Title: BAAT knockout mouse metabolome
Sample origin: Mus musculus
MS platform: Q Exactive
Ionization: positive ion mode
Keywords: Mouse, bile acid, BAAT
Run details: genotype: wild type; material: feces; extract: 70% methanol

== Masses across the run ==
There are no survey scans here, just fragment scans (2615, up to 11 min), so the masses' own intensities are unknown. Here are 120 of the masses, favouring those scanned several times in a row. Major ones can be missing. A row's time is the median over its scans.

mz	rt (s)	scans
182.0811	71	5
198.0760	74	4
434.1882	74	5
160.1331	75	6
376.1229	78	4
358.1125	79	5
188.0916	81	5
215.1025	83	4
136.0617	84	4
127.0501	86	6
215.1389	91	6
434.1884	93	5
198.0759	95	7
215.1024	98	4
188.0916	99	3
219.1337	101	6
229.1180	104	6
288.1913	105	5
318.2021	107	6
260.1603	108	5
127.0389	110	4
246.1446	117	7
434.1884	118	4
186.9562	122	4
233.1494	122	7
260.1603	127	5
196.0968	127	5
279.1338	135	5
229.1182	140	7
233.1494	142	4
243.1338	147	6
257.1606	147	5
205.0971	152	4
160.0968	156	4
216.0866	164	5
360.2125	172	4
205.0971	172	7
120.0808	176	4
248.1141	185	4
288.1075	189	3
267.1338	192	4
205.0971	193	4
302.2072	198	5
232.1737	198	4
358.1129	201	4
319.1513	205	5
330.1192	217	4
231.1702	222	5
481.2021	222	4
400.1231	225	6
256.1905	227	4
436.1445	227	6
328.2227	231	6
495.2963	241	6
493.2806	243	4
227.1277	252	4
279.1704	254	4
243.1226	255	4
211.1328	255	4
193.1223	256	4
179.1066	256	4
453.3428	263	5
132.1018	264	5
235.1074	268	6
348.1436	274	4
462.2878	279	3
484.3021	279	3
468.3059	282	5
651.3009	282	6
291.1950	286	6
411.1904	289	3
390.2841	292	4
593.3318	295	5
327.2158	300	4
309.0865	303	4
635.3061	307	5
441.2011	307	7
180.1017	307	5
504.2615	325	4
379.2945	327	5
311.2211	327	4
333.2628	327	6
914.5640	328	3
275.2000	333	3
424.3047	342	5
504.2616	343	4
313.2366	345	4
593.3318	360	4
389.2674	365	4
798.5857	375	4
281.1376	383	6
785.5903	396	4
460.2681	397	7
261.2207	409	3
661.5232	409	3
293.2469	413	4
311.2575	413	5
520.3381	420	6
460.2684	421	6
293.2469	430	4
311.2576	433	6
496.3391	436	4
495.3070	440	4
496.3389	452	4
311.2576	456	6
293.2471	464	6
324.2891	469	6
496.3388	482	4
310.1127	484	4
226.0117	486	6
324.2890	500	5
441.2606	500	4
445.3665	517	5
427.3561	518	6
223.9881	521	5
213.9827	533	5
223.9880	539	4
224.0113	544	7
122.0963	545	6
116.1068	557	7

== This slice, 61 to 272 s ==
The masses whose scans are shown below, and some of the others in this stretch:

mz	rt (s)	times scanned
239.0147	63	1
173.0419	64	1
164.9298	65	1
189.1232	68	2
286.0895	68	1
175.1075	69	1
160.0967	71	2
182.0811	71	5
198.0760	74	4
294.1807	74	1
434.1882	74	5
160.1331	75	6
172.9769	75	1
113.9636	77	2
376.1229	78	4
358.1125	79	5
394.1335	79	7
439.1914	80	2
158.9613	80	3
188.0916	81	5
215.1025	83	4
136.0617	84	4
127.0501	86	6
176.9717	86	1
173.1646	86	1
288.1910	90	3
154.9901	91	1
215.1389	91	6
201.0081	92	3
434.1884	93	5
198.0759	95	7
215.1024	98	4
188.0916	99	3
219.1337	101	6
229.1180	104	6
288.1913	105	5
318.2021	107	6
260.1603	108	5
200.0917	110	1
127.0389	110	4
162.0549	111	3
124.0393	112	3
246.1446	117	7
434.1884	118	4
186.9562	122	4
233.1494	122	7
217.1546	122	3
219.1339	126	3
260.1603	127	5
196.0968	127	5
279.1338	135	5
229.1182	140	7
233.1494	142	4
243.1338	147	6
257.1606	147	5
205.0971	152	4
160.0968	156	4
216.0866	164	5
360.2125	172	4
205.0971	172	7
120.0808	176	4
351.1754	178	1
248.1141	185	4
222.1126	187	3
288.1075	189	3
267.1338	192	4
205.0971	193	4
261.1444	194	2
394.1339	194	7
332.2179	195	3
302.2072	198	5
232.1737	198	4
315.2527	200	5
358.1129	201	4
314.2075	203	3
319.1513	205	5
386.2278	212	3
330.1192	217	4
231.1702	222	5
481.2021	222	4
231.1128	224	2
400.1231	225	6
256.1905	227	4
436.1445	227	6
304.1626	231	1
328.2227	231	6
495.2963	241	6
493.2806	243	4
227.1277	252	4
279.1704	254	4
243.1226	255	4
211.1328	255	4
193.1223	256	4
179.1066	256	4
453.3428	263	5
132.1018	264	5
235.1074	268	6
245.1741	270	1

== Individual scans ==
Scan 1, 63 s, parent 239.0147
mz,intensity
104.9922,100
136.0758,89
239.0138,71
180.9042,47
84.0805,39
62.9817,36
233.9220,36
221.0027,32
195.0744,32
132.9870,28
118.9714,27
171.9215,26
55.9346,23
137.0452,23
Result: Formula: undetermined. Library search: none.

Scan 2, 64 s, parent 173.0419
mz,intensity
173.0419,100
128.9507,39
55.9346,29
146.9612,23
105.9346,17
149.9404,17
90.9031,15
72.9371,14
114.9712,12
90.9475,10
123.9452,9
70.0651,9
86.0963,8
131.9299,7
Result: Formula: undetermined. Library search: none.

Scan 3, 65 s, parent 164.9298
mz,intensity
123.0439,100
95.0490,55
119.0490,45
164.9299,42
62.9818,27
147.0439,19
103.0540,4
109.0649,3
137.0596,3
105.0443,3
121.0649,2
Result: Formula: undetermined. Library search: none.

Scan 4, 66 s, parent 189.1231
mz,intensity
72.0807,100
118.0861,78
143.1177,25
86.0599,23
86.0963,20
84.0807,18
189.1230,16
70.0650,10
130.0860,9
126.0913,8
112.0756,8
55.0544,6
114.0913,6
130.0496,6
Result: Composition C8H17N2O3+; not identified further. Possibly formed in the source.

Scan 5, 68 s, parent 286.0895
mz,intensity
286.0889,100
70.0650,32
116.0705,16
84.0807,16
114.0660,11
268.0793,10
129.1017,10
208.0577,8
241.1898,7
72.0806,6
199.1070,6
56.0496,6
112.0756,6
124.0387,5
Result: Neutral losses: H2O to 268.0793. Tentative composition C10H17NNaO7+. This ion alone may not settle the call.

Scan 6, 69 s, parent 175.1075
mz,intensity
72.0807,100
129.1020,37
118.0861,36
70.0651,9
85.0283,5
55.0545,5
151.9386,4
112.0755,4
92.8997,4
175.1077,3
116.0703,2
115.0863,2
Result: Fragments: 129.1020 C6H13N2O+, 118.0861 C5H12NO2+, 116.0703 C5H10NO2+, 72.0807 C4H10N+, 70.0651 C4H8N+, 55.0545 C4H7+. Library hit: Gly-Val; C7H14N2O3; [M+H]+; CC(C)C(NC(=O)CN)C(=O)O. Class: Organic acids and derivatives > Carboxylic acids and derivatives.

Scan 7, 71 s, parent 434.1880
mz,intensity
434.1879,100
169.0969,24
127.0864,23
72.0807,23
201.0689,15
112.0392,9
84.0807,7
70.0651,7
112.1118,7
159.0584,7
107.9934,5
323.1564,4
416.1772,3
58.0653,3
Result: Neutral losses: H2O to 416.1772. C17H32N5O4S2+; most likely C17H31N5O4S2 as [M+H]+. No structure assigned. Likely class: Carboxylic acids and derivatives.

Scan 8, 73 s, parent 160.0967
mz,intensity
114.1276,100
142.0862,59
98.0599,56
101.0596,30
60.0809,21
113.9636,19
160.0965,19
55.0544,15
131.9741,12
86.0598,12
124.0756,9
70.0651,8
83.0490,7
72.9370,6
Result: Neutral losses: H2O to 142.0862. C7H14NO3+; most likely C7H13NO3 as [M+H]+. No structure assigned.
Candidates for C7H13NO3 [M+H]+, with the chance of each: 1-(2,3-dihydroxypropyl)pyrrolidin-2-one, O=C1CCCN1CC(O)CO (in silico), p=12%; none of these, p=88%

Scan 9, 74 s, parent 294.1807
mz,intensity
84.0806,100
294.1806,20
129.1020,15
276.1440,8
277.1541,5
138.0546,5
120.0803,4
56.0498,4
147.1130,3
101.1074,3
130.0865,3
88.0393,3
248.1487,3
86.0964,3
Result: [M+H]+ of C15H23N3O3; a weak lead is Lysylphenylalanine, NCCCCC(N)C(=O)NC(Cc1ccccc1)C(=O)O or something close to it. Likely class: Carboxylic acids and derivatives.

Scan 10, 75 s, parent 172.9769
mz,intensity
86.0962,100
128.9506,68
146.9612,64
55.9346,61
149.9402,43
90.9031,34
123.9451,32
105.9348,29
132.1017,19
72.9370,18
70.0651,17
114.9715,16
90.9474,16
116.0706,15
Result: Reads as inorganic or metal-containing ion.

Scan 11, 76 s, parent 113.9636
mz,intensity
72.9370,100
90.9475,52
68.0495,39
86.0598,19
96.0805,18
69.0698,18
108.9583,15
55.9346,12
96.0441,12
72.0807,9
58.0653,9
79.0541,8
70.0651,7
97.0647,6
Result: Likely iron adduct ion: FeC2H4NO+.

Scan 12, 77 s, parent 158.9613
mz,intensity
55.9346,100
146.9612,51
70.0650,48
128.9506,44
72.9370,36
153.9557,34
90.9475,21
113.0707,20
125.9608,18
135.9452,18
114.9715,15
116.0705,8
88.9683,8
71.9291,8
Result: Likely iron adduct ion: FeC3H5NO3+.

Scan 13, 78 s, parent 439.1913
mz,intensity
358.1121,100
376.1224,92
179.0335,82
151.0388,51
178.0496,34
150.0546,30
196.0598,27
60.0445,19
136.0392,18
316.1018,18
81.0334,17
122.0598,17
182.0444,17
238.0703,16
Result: C17H31N2O11+; most likely C17H27NO11 as [M+NH4]+. No structure assigned.

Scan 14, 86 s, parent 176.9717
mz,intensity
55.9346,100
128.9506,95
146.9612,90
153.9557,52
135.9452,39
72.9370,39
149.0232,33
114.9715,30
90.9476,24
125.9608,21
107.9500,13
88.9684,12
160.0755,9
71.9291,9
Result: Reads as inorganic or metal-containing ion.

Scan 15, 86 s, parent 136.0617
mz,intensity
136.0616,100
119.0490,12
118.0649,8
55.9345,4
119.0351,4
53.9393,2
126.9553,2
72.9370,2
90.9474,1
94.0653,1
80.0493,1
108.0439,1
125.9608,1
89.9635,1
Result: Neutral losses: NH3 to 119.0351. Composition C5H6N5+; not identified further.

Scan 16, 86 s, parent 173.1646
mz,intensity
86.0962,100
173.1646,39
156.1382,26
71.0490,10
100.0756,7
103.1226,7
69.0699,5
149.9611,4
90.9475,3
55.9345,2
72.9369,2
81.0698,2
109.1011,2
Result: C9H21N2O+; most likely C9H20N2O as [M+H]+. No structure assigned. Likely class: Carboximidic acids and derivatives.
Candidates for C9H20N2O [M+H]+, with the chance of each: N-(5-aminopentyl)butanamide, CCCC(=O)NCCCCCN (in silico), p=11%; N-(5-aminopentyl)-2-methylpropanamide, CC(C)C(=O)NCCCCCN, p=5%; none of these, p=84%

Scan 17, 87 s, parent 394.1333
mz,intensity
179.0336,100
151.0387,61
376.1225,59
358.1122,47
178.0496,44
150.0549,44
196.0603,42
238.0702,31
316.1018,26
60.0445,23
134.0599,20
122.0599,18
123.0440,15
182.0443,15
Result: Neutral losses: H2O to 376.1225, 2 H2O to 358.1122. Assigned product ions: 376.1225 C15H22NO10+, 358.1122 C15H20NO9+, 179.0336 C9H7O4+, 151.0387 C8H7O3+. [M+H]+ of C15H23NO11; a weak lead is CC(=O)NC1C(O)CC(O)(C(=O)O)OC1C(OC(C)=O)C(O)COC(C)=O or something close to it.
Candidates for C15H23NO11 [M+H]+, with the chance of each: CC(=O)NC1C(O)CC(O)(C(=O)O)OC1C(OC(C)=O)C(O)COC(C)=O, p=20%; CC(=O)NC1C(O)CC(O)(C(=O)O)OC1C(O)C(COC(C)=O)OC(C)=O, p=14%; CC(=O)NC(C(O)CC(=O)C(=O)O)C(O)C(OC(C)=O)C(O)COC(C)=O, p=6%; CC(=O)NC(C(O)CC(=O)C(=O)O)C(O)C(O)C(COC(C)=O)OC(C)=O, p=4%; none of these, p=56%

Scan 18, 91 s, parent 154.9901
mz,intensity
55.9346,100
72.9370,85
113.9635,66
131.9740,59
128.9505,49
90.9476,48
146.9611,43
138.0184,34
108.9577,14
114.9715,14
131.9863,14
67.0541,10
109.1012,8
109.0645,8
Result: Reads as inorganic or metal-containing ion.

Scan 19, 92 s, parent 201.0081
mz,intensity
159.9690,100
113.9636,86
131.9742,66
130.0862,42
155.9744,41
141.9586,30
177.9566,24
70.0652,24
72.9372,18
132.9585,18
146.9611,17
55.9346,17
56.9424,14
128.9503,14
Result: Reads as inorganic or metal-containing ion.

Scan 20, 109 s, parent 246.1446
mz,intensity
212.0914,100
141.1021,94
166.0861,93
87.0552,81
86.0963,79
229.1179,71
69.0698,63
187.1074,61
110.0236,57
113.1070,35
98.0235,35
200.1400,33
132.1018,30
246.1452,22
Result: Neutral losses: NH3 to 229.1179, CH2O2 to 200.1400. C10H20N3O4+; most likely C10H19N3O4 as [M+H]+. No structure assigned. Likely class: Carboxylic acids and derivatives.
Candidates for C10H19N3O4 [M+H]+, with the chance of each: Asparaginyl-Isoleucine, CCC(C)C(NC(=O)C(N)CC(N)=O)C(=O)O, p=18%; Asn-Leu, CC(C)CC(NC(=O)C(N)CC(N)=O)C(=O)O, p=4%; none of these, p=78%

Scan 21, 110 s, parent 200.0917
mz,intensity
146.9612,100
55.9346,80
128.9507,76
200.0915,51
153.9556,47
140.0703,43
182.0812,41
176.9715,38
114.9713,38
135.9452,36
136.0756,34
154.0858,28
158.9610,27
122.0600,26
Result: Neutral losses: H2O to 182.0812, CH2O2 to 154.0858, C2H4O2 to 140.0703, CH2O2 + H2O to 136.0756. Composition C9H14NO4+; not identified further. This scan alone may not settle the call. Some main peaks are unassigned, so the spectrum may be mixed.

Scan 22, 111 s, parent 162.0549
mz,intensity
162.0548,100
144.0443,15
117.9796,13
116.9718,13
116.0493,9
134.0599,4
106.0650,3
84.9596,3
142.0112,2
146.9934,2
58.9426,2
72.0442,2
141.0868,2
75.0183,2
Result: Neutral losses: H2O to 144.0443, CO to 134.0599, CH2O2 to 116.0493. C9H8NO2+; most likely C9H7NO2 as [M+H]+. No structure assigned.

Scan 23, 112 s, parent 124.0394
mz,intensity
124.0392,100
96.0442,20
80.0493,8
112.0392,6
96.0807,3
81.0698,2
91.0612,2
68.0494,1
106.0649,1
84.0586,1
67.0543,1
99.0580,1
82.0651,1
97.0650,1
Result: Neutral losses: CO to 96.0442, CO2 to 80.0493. C6H6NO2+; most likely C6H5NO2 as [M+H]+. No structure assigned.

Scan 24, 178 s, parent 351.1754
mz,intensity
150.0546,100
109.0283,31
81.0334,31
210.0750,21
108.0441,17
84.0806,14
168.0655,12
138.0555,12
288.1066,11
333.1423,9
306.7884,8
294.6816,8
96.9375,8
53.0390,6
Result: Fragments with one fitting formula: 168.0655 C8H10NO3+, 109.0283 C6H5O2+, 108.0441 C6H6NO+, 84.0806 C5H10N+, 81.0334 C5H5O+. Formula: undetermined. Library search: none.

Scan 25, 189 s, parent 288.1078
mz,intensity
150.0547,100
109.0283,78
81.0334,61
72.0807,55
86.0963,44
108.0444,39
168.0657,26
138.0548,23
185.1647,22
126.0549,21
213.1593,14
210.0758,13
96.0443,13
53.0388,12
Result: Neutral losses: C6H10O5 to 126.0549, C6H12O6 to 108.0444. Tentative composition C12H18NO7+.
Candidates, with the chance of each: CC(=O)OCC1OC2OC(C)=NC2C(O)C1OC(C)=O as [M+H]+, p=11%; CC(=O)NC1C(O)OC(COC(C)=O)C(OC(C)=O)C1O as [M+H-H2O]+ (in silico), p=5%; CC(=O)NC1C2OCC(O2)C(OC(C)=O)C1OC(C)=O as [M+H]+, p=3%; none of these, p=81%

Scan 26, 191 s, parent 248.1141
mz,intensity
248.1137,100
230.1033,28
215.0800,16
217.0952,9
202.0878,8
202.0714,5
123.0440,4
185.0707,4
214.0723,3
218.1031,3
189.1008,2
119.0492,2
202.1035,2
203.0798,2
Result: Fragments: 230.1033 C11H12N5O+, 202.0714 C9H8N5O+. C11H14N5O2+; most likely C11H13N5O2 as [M+H]+. No structure assigned.
Candidates for C11H13N5O2 [M+H]+, with the chance of each: CC(CO)c1cn2c3nc[nH]c3c(=O)n(C)c2n1 (in silico), p=17%; none of these, p=83%

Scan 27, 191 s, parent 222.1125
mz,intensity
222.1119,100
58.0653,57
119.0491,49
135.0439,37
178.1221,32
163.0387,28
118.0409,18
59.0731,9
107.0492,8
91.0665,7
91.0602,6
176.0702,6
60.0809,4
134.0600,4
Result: Composition C12H16NO3+; not identified further.

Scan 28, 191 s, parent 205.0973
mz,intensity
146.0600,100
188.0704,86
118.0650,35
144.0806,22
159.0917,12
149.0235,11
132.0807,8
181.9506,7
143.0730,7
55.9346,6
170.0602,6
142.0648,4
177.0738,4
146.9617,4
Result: Neutral losses: H3N (ammonia) to 188.0704. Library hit: Tryptophan; C11H12N2O2; [M+H]+; NC(Cc1c[nH]c2ccccc12)C(=O)O.

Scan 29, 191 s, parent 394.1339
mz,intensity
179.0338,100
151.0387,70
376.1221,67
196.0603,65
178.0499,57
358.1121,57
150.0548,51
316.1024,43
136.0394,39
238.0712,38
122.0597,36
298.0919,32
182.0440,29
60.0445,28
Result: Fragment formulas: 179.0338 C9H7O4+, 151.0387 C8H7O3+. Composition C15H24NO11+; not identified further.

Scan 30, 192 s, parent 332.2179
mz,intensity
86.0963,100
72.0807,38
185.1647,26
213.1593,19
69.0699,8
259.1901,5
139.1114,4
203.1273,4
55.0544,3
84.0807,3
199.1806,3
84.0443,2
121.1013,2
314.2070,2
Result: C15H30N3O5+; most likely C15H29N3O5 as [M+H]+. No structure assigned.
Candidates for C15H29N3O5 [M+H]+, with the chance of each: Leu-Val-Thr, CC(C)CC(N)C(=O)NC(C(=O)NC(C(=O)O)C(C)O)C(C)C, p=12%; Ile-Val-Thr, CCC(C)C(N)C(=O)NC(C(=O)NC(C(=O)O)C(C)O)C(C)C, p=8%; none of these, p=80%

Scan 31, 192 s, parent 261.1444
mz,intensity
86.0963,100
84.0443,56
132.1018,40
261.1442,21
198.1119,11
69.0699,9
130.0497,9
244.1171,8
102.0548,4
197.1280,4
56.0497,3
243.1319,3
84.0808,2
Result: Fragments: 198.1119 C10H16NO3+, 132.1018 C6H14NO2+, 86.0963 C5H12N+, 84.0443 C4H6NO+. gamma-Glutamylleucine, C11H20N2O5, [M+H]+, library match (level 2). SMILES CC(C)CC(NC(=O)CCC(N)C(=O)O)C(=O)O A positional isomer or stereoisomer could give the same spectrum. Compound class: Organic acids and derivatives / Carboxylic acids and derivatives.

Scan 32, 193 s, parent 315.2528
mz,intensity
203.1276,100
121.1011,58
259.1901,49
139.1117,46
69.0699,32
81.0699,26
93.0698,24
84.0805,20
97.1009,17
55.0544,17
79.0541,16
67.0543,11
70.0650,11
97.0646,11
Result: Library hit: Dibutyl sebacate; C18H34O4; [M+H]+; C(CCCCCCCC(=O)OCCCC)C(=O)OCCCC. Compound class: Fatty Acyls.

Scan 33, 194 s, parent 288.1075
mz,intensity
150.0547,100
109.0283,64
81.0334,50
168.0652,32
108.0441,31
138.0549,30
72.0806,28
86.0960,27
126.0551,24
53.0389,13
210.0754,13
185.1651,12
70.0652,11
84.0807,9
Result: Tentative composition C12H18NO7+.

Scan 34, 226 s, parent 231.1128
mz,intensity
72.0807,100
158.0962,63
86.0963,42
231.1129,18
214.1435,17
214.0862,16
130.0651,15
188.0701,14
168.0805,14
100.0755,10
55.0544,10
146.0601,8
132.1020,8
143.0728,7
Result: Neutral losses: NH3 to 214.0862. [M+H]+ of C13H14N2O2, probably Tetrahydroharman-3-carboxylic acid, CC1NC(C(=O)O)Cc2c1[nH]c1ccccc21.
Candidates for C13H14N2O2 [M+H]+, with the chance of each: Tetrahydroharman-3-carboxylic acid, CC1NC(C(=O)O)Cc2c1[nH]c1ccccc21, p=78%; CC1c2c([nH]c3ccccc23)CNC1C(=O)O, p=4%; none of these, p=18%

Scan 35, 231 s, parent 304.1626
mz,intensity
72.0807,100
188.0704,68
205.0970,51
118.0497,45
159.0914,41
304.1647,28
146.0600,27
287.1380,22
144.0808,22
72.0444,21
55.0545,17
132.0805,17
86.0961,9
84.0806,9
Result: Fragments with one fitting formula: 132.0805 C9H10N+, 118.0497 C4H8NO3+, 72.0807 C4H10N+, 72.0444 C3H6NO+, 55.0545 C4H7+. Formula candidates: C14H23N3NaO3+, score 0.20. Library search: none.

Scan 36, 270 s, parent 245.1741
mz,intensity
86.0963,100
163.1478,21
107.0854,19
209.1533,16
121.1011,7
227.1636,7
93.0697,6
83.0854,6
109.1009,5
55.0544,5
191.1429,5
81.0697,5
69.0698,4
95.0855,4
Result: Neutral losses: 2 H2O to 209.1533. Fragments with one fitting formula: 109.1009 C8H13+, 86.0963 C5H12N+, 83.0854 C6H11+, 55.0544 C4H7+. Formula: undetermined. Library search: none.

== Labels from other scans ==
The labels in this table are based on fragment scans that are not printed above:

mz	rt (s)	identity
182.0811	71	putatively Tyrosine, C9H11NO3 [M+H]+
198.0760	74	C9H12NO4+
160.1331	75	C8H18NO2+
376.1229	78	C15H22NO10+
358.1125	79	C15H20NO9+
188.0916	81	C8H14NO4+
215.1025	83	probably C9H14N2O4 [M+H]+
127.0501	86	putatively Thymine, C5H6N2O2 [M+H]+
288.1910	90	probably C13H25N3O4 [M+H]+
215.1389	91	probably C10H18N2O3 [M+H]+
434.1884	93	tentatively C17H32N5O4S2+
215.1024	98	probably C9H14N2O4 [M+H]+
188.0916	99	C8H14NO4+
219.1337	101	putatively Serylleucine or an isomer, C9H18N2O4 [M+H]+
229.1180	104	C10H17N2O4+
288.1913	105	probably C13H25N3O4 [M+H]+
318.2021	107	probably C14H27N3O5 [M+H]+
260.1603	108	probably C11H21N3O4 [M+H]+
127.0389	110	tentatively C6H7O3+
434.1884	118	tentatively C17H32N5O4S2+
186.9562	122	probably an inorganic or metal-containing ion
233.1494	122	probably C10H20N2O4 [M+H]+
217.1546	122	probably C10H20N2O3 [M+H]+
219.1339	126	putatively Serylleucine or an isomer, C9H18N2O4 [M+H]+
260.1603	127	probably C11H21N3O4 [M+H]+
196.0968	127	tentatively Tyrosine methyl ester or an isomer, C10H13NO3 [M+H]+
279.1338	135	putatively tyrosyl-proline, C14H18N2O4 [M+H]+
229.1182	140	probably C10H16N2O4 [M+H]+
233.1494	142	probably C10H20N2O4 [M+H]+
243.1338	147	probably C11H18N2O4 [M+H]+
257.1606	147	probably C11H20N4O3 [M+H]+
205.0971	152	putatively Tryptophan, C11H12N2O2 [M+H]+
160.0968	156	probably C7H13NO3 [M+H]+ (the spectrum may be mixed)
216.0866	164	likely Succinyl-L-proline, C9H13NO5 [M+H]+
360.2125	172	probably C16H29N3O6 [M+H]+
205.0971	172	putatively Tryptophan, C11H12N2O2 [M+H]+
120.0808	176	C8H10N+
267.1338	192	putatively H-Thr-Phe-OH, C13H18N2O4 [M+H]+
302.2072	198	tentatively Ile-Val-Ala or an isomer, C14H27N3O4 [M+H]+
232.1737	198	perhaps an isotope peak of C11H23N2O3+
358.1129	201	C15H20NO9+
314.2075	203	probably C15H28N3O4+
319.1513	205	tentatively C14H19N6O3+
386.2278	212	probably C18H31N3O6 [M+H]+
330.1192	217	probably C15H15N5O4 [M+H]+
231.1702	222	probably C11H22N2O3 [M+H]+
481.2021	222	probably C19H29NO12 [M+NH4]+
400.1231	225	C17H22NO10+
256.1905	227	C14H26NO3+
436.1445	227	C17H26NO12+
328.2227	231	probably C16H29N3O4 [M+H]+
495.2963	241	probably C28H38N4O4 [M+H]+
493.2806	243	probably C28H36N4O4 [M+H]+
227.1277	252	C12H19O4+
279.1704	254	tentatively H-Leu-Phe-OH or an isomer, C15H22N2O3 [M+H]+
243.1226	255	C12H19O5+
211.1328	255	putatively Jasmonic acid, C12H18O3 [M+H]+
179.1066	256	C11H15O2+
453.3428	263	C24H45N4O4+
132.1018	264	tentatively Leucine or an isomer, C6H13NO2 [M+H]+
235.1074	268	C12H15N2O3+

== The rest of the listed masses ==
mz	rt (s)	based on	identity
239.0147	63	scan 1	unassigned
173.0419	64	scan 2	unassigned
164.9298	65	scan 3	unassigned
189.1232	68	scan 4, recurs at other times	C8H17N2O3+ (perhaps background, or a peak's tail)
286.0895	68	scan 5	tentatively C10H17NNaO7+
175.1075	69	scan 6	putatively Gly-Val, C7H14N2O3 [M+H]+
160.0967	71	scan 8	probably C7H13NO3 [M+H]+
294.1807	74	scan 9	tentatively Lysylphenylalanine or an isomer, C15H23N3O3 [M+H]+
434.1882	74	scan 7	probably C17H31N5O4S2 [M+H]+
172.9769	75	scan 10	probably an inorganic or metal-containing ion
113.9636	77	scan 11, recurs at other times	probably an iron adduct ion (perhaps background, or a peak's tail)
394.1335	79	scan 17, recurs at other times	tentatively CC(=O)NC1C(O)CC(O)(C(=O)O)OC1C(OC(C)=O)C(O)COC(C)=O or an isomer, C15H23NO11 [M+H]+ (perhaps background, or a peak's tail)
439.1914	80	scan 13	probably C17H27NO11 [M+NH4]+
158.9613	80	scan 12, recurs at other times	probably an iron adduct ion (perhaps background, or a peak's tail)
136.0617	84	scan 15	probably C5H6N5+
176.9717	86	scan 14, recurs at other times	probably an inorganic or metal-containing ion (perhaps background, or a peak's tail)
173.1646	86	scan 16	probably C9H20N2O [M+H]+
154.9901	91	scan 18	probably an inorganic or metal-containing ion
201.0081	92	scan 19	probably an inorganic or metal-containing ion
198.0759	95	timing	probably [M+H-NH3]+ of the molecule that gives 215.1024 (C9H14N2O4)
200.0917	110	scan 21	probably C9H14NO4+ (the spectrum may be mixed)
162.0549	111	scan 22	probably C9H7NO2 [M+H]+
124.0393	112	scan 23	probably C6H5NO2 [M+H]+
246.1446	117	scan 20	probably C10H19N3O4 [M+H]+
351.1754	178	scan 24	unassigned
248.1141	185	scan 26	probably C11H13N5O2 [M+H]+
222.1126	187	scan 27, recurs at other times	C12H16NO3+ (perhaps background, or a peak's tail)
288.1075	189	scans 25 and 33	tentatively C12H18NO7+
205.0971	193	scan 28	putatively Tryptophan, C11H12N2O2 [M+H]+
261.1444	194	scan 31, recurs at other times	putatively gamma-Glutamylleucine or an isomer, C11H20N2O5 [M+H]+ (perhaps background, or a peak's tail)
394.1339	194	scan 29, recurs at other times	C15H24NO11+ (perhaps background, or a peak's tail)
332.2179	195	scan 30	probably C15H29N3O5 [M+H]+
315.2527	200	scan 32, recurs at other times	putatively Dibutyl sebacate, C18H34O4 [M+H]+, usually a lab contaminant (perhaps background, or a peak's tail)
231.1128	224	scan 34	likely Tetrahydroharman-3-carboxylic acid, C13H14N2O2 [M+H]+
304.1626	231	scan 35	unassigned
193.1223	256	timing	probably [M+H-H2O]+ of the molecule that gives 211.1328 (putatively Jasmonic acid)
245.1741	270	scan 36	unassigned

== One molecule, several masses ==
- At 98 s, 2 masses probably come from one molecule, C9H14N2O4: 215.1024 [M+H]+ and 198.0759 [M+H-NH3]+.
- At 255 s, 2 masses probably come from one molecule, putatively Jasmonic acid (C12H18O3): 211.1328 [M+H]+ and 193.1223 [M+H-H2O]+.